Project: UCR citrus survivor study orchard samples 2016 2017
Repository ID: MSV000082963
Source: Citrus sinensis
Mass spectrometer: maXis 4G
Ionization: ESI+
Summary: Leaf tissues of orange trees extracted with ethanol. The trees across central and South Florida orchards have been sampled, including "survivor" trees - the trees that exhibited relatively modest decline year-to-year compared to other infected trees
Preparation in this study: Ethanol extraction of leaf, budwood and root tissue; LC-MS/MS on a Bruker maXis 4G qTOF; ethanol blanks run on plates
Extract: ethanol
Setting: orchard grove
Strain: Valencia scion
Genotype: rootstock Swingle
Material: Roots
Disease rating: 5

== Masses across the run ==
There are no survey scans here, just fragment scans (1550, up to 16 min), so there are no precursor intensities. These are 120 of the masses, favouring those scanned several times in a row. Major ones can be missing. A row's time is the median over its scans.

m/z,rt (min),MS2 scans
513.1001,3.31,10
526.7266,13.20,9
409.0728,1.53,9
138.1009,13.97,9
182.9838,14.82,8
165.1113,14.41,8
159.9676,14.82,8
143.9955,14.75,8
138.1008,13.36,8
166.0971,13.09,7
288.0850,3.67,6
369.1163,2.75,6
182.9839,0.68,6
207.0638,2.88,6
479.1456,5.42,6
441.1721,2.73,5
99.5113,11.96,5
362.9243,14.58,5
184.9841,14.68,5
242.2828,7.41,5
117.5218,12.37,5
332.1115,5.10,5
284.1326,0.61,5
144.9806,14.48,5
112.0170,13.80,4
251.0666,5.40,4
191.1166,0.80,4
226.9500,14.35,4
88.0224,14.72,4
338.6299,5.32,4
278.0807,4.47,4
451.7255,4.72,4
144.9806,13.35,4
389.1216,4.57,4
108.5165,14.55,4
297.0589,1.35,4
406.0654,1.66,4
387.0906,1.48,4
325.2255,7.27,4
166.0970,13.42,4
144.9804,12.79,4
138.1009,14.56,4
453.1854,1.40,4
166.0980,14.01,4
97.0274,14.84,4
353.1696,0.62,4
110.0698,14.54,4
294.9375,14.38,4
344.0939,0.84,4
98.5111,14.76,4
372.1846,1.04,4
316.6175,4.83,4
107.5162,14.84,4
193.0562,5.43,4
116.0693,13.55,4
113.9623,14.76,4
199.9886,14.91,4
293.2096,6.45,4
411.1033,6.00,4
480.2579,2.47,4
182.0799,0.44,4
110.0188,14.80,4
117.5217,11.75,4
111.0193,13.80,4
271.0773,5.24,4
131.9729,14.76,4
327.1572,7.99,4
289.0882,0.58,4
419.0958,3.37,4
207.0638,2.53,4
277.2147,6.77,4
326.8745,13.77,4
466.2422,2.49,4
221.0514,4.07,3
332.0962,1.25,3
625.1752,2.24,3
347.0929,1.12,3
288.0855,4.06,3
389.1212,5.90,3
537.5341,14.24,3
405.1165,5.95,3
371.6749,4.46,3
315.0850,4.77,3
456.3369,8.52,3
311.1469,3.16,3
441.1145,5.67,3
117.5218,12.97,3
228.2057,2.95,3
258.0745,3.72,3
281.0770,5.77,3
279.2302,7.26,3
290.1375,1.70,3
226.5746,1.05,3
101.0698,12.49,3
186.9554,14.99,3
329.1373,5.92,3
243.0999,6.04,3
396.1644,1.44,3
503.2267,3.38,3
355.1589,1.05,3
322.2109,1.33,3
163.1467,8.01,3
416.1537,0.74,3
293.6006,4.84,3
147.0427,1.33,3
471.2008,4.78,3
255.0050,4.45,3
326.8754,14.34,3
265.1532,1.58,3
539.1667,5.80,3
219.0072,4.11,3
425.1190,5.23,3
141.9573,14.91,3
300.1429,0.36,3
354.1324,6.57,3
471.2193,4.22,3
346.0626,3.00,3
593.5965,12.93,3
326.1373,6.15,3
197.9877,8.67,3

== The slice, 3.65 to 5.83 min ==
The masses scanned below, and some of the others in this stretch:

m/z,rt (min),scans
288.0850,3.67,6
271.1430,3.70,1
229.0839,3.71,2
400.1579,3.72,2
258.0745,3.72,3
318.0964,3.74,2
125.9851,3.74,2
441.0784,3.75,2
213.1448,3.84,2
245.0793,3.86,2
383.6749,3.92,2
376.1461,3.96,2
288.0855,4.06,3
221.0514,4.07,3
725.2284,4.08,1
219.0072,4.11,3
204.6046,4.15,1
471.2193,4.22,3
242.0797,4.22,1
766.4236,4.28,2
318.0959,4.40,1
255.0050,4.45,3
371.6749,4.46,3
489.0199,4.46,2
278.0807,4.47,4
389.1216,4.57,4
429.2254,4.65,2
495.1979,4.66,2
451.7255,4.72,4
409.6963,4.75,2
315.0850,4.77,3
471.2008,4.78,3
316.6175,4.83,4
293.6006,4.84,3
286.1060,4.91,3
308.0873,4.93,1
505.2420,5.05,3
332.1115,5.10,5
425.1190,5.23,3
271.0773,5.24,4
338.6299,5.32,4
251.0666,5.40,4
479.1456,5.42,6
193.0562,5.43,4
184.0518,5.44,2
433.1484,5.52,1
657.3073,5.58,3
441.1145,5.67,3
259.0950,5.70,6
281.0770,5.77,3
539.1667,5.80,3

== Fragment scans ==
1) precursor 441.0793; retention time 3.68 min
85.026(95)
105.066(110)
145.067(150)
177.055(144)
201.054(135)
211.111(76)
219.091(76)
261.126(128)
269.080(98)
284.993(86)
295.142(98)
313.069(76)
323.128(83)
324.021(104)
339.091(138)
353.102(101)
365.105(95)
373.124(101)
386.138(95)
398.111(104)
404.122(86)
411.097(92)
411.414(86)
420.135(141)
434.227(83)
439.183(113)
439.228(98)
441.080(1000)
Tentative composition C20H18NaO10+. A better scan would help confirm this.

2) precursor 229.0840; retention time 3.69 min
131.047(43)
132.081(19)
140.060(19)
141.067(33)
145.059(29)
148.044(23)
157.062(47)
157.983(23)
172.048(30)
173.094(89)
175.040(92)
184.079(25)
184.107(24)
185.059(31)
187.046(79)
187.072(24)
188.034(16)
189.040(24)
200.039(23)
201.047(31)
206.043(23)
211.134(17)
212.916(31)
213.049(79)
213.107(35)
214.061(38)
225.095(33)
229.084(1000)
Tentative composition C14H13O3+.

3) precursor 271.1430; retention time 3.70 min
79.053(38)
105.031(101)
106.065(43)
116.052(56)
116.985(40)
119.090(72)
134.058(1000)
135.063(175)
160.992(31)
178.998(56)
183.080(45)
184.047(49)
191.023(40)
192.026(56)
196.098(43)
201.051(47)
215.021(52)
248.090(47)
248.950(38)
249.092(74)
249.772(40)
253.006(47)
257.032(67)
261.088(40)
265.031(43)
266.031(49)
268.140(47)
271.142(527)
Tentative composition C16H19N2O2+.
Annotated peaks:
- 271.142: C16H19N2O2+ precursor
- 183.080: C13H11O+ (loss of C3H8N2O)
- 134.058: C8H8NO+ (loss of C8H11NO)
- 106.065: C7H8N+ (loss of C9H11NO2)

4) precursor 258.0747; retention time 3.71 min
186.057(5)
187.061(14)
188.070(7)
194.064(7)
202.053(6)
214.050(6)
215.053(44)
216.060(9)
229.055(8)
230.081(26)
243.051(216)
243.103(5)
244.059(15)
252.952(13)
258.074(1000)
Likely formula C14H11NO4 ([M+H]+, ion C14H12NO4+).
Annotated peaks:
- 258.074: C14H12NO4+ precursor
- 244.059: C13H10NO4+ (loss of CH2)
- 230.081: C13H12NO3+ (loss of CO)

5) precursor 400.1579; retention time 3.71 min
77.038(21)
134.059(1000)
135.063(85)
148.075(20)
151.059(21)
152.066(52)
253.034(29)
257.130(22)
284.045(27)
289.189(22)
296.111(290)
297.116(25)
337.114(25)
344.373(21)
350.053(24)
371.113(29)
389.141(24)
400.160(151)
Tentative composition C18H26NO9+.
Possible structures for C18H25NO9 [M+H]+ (probability):
- CNc1ccccc1C(=O)OCC1OC(OC(C)(C)C(=O)O)C(O)C(O)C1O (in silico) 0.11
- none of these 0.89
Annotated peaks:
- 400.160: C18H26NO9+ precursor
- 296.111: C14H18NO6+ (loss of C4H8O3)
- 134.059: C8H8NO+

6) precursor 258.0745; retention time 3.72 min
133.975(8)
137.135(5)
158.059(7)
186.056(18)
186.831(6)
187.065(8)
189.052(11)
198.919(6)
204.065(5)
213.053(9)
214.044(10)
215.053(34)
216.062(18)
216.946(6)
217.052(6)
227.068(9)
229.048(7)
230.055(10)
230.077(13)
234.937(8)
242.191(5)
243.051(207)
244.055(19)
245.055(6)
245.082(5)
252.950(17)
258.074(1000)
Tentative composition C14H12NO4+. A better scan would help confirm this.
Annotated peaks:
- 258.074: C14H12NO4+ precursor
- 216.062: C12H10NO3+ (loss of C2H2O)
- 213.053: C13H9O3+ (loss of CH3NO)
- 189.052: C11H9O3+ (loss of C3H3NO)

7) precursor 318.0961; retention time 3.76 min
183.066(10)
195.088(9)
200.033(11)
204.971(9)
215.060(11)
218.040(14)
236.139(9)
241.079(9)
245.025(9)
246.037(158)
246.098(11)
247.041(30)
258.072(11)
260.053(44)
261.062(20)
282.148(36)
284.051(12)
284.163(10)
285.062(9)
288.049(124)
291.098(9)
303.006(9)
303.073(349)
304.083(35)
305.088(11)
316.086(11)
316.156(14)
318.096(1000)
Likely formula C16H15NO6 ([M+H]+, ion C16H16NO6+).
Annotated peaks:
- 318.096: C16H16NO6+ precursor
- 304.083: C15H14NO6+ (loss of CH2)
- 288.049: C14H10NO6+ (loss of C2H6)
- 260.053: C13H10NO5+ (loss of C3H6O)
- 246.037: C12H8NO5+ (loss of C4H8O)

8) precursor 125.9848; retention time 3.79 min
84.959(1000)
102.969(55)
Probably not a sample metabolite as such: calcium adduct ion, CaC3H4NO2+. A better scan would help confirm this.

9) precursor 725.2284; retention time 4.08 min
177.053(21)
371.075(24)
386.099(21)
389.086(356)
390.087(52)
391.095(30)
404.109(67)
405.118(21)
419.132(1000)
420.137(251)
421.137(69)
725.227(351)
Likely formula C33H40O18 ([M+H]+, ion C33H41O18+).
Possible structures for C33H40O18 [M+H]+ (probability):
- Natsudaidain 3-(4-O-3-hydroxy-3-methylglutaroylglucoside), COc1ccc(-c2oc3c(OC)c(OC)c(OC)c(OC)c3c(=O)c2OC2OC(CO)C(OC(=O)CC(C)(O)CC(=O)O)C(O)C2O)cc1OC 0.43
- COc1ccc(-c2oc3c(OC)c(OC)c(OC)c(OC)c3c(=O)c2OC2OC(COC(=O)CC(C)(O)CC(=O)O)C(O)C(O)C2O)cc1OC 0.36
- none of these 0.21
Annotated peaks:
- 725.227: C33H41O18+ precursor
- 419.132: C21H23O9+
- 389.086: C19H17O9+

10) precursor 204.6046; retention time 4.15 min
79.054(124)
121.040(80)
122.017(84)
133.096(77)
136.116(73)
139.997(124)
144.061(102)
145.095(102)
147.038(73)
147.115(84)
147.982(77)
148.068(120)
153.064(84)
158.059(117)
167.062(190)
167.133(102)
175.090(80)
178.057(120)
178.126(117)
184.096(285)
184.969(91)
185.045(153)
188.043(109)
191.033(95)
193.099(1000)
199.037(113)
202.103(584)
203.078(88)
No confident formula. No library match.

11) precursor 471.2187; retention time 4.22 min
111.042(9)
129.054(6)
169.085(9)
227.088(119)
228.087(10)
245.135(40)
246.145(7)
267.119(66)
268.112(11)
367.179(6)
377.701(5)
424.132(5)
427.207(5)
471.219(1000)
Likely formula C21H36O10 ([M+Na]+, ion C21H36NaO10+).
Annotated peaks:
- 471.219: C21H36NaO10+ precursor
- 169.085: C9H13O3+
- 129.054: C6H9O3+

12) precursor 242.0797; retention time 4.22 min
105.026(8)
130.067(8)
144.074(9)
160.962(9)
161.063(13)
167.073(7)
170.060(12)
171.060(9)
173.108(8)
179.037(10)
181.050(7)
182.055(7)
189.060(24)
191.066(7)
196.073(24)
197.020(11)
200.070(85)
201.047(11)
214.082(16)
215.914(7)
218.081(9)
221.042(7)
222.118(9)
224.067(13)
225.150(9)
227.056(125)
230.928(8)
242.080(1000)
The ion is C14H12NO3+.
Annotated peaks:
- 242.080: C14H12NO3+ precursor
- 200.070: C12H10NO2+ (loss of C2H2O)
- 196.073: C13H10NO+ (loss of CH2O2)
- 170.060: C11H8NO+ (loss of C3H4O2)

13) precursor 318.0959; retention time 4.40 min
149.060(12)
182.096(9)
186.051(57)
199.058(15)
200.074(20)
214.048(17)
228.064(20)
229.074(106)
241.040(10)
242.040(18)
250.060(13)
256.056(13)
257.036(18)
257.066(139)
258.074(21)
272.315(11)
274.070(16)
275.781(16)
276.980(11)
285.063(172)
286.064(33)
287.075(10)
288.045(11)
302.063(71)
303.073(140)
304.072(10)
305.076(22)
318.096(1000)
Likely formula C16H15NO6 ([M+H]+, ion C16H16NO6+).
Annotated peaks:
- 318.096: C16H16NO6+ precursor
- 302.063: C15H12NO6+ (loss of CH4)
- 274.070: C14H12NO5+ (loss of C2H4O)
- 258.074: C14H12NO4+ (loss of C2H4O2)
- 228.064: C13H10NO3+ (loss of C3H6O3)
- 214.048: C12H8NO3+ (loss of C4H8O3)
- 199.058: C9H11O5+ (loss of C7H5NO)
- 182.096: C13H12N+ (loss of C3H4O6)
- 149.060: C9H9O2+ (loss of C7H7NO4)

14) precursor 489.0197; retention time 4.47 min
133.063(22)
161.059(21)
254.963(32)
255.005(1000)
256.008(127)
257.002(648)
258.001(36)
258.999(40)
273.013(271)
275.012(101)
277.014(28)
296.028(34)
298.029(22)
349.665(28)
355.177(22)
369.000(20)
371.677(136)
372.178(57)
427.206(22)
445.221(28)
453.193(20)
Ranked ion formulas (unconfirmed): C21H14O12P+ 0.10. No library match.

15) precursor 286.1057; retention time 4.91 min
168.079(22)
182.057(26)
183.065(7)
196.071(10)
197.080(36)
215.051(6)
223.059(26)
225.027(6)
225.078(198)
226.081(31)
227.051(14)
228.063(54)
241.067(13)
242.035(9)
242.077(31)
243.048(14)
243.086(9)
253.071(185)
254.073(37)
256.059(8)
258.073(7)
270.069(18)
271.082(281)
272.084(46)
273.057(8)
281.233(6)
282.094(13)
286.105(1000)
Likely formula C16H15NO4 ([M+H]+, ion C16H16NO4+).
Possible structures for C16H15NO4 [M+H]+ (probability):
- Arborinine, COc1cc2c(c(O)c1OC)c(=O)c1ccccc1n2C 0.12
- 2-hydroxy-1,3-dimethoxy-10-methylacridin-9-one, COc1cc2c(c(OC)c1O)c(=O)c1ccccc1n2C 0.03
- none of these 0.85
Annotated peaks:
- 286.105: C16H16NO4+ precursor
- 228.063: C13H10NO3+ (loss of C3H6O)
- 197.080: C10H13O4+ (loss of C6H3N)
- 182.057: C12H8NO+ (loss of C4H8O3)
- 168.079: C12H10N+ (loss of C4H6O4)

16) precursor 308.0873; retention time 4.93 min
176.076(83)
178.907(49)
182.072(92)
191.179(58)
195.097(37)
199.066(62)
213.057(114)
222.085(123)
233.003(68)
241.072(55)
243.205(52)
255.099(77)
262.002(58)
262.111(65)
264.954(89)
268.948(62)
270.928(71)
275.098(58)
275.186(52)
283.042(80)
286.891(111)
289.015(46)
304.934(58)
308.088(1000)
Elutes with scan 15, and the two masses fit one molecule, C16H15NO4, as [M+H]+ there and [M+Na]+ here. That would make the ion C16H15NNaO4+.

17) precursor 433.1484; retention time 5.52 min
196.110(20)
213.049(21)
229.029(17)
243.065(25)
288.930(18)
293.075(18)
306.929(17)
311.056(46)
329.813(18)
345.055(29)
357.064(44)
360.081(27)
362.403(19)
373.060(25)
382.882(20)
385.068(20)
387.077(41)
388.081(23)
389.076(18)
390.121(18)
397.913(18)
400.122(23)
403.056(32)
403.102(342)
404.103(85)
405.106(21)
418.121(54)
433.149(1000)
Likely formula C22H24O9 ([M+H]+, ion C22H25O9+). Class: Flavonoids.
Possible structures for C22H24O9 [M+H]+ (probability):
- COc1c(O)ccc2c(C3OC(CO)C(O)C(O)C3O)c3cc(C)cc(O)c3c(O)c12 0.09
- Agecorynin C, COc1cc(OC)c(-c2cc(=O)c3c(OC)c(OC)c(OC)c(OC)c3o2)cc1OC 0.06
- none of these 0.85
Annotated peaks:
- 433.149: C22H25O9+ precursor
- 403.102: C20H19O9+ (loss of C2H6)
- 345.055: C17H13O8+ (loss of C5H12O)
- 243.065: C14H11O4+ (loss of C8H14O5)

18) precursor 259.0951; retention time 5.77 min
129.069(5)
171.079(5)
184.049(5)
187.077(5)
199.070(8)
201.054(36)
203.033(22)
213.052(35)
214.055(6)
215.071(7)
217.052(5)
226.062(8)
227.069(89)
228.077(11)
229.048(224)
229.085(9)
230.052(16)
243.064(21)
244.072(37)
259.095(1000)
The ion is C15H15O4+.
Annotated peaks:
- 259.095: C15H15O4+ precursor
- 243.064: C14H11O4+ (loss of CH4)
- 229.085: C14H13O3+ (loss of CH2O)
- 229.048: C13H9O4+ (loss of C2H6)
- 227.069: C14H11O3+ (loss of CH4O)
- 213.052: C13H9O3+ (loss of C2H6O)
- 203.033: C11H7O4+ (loss of C4H8)
- 201.054: C12H9O3+ (loss of C3H6O)

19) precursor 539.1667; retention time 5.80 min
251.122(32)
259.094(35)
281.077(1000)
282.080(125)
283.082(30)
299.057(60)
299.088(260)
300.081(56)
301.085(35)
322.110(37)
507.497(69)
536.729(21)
The ion is C30H28NaO8+.

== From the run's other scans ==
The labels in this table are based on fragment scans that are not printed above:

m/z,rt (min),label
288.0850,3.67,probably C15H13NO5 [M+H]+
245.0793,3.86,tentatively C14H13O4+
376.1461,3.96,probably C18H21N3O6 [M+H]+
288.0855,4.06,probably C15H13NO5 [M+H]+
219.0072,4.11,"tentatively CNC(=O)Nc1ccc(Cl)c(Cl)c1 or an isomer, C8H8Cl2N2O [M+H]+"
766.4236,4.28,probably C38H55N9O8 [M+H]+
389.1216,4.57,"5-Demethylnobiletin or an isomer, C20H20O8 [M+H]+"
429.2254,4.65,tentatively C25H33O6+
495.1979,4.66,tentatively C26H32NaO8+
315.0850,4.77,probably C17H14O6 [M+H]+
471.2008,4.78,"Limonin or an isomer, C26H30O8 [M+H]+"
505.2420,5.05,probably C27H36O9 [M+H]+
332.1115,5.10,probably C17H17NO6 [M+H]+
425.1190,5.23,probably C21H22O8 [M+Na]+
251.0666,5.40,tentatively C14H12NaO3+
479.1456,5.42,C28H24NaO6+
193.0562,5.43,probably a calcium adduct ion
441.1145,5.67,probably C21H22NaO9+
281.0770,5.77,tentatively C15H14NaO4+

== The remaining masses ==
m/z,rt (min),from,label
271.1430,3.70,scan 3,tentatively C16H19N2O2+
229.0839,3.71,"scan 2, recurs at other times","tentatively C14H13O3+ (perhaps background, or a peak's tail)"
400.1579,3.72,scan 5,tentatively C18H26NO9+
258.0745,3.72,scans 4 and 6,probably C14H11NO4 [M+H]+
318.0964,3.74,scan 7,probably C16H15NO6 [M+H]+
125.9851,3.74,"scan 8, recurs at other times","probably a calcium adduct ion (perhaps background, or a peak's tail)"
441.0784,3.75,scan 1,tentatively C20H18NaO10+
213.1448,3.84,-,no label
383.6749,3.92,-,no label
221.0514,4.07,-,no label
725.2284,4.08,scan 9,probably C33H40O18 [M+H]+
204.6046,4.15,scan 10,no label
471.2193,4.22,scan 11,probably C21H36O10 [M+Na]+
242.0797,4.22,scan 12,C14H12NO3+
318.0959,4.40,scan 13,probably C16H15NO6 [M+H]+
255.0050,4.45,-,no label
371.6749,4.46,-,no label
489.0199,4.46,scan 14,no label
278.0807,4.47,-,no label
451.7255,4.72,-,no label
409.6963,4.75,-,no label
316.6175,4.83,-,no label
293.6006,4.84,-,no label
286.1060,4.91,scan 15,probably C16H15NO4 [M+H]+
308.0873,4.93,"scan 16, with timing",probably [M+Na]+ of the molecule that gives 286.1060 (C16H15NO4)
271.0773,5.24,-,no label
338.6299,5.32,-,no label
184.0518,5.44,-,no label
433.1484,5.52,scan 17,probably C22H24O9 [M+H]+
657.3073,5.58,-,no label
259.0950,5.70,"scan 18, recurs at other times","C15H15O4+ (perhaps background, or a peak's tail)"
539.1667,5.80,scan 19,C30H28NaO8+

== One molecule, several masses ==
- At 4.91 min, 2 masses probably come from one molecule, C16H15NO4: 286.1060 [M+H]+ and 308.0873 [M+Na]+.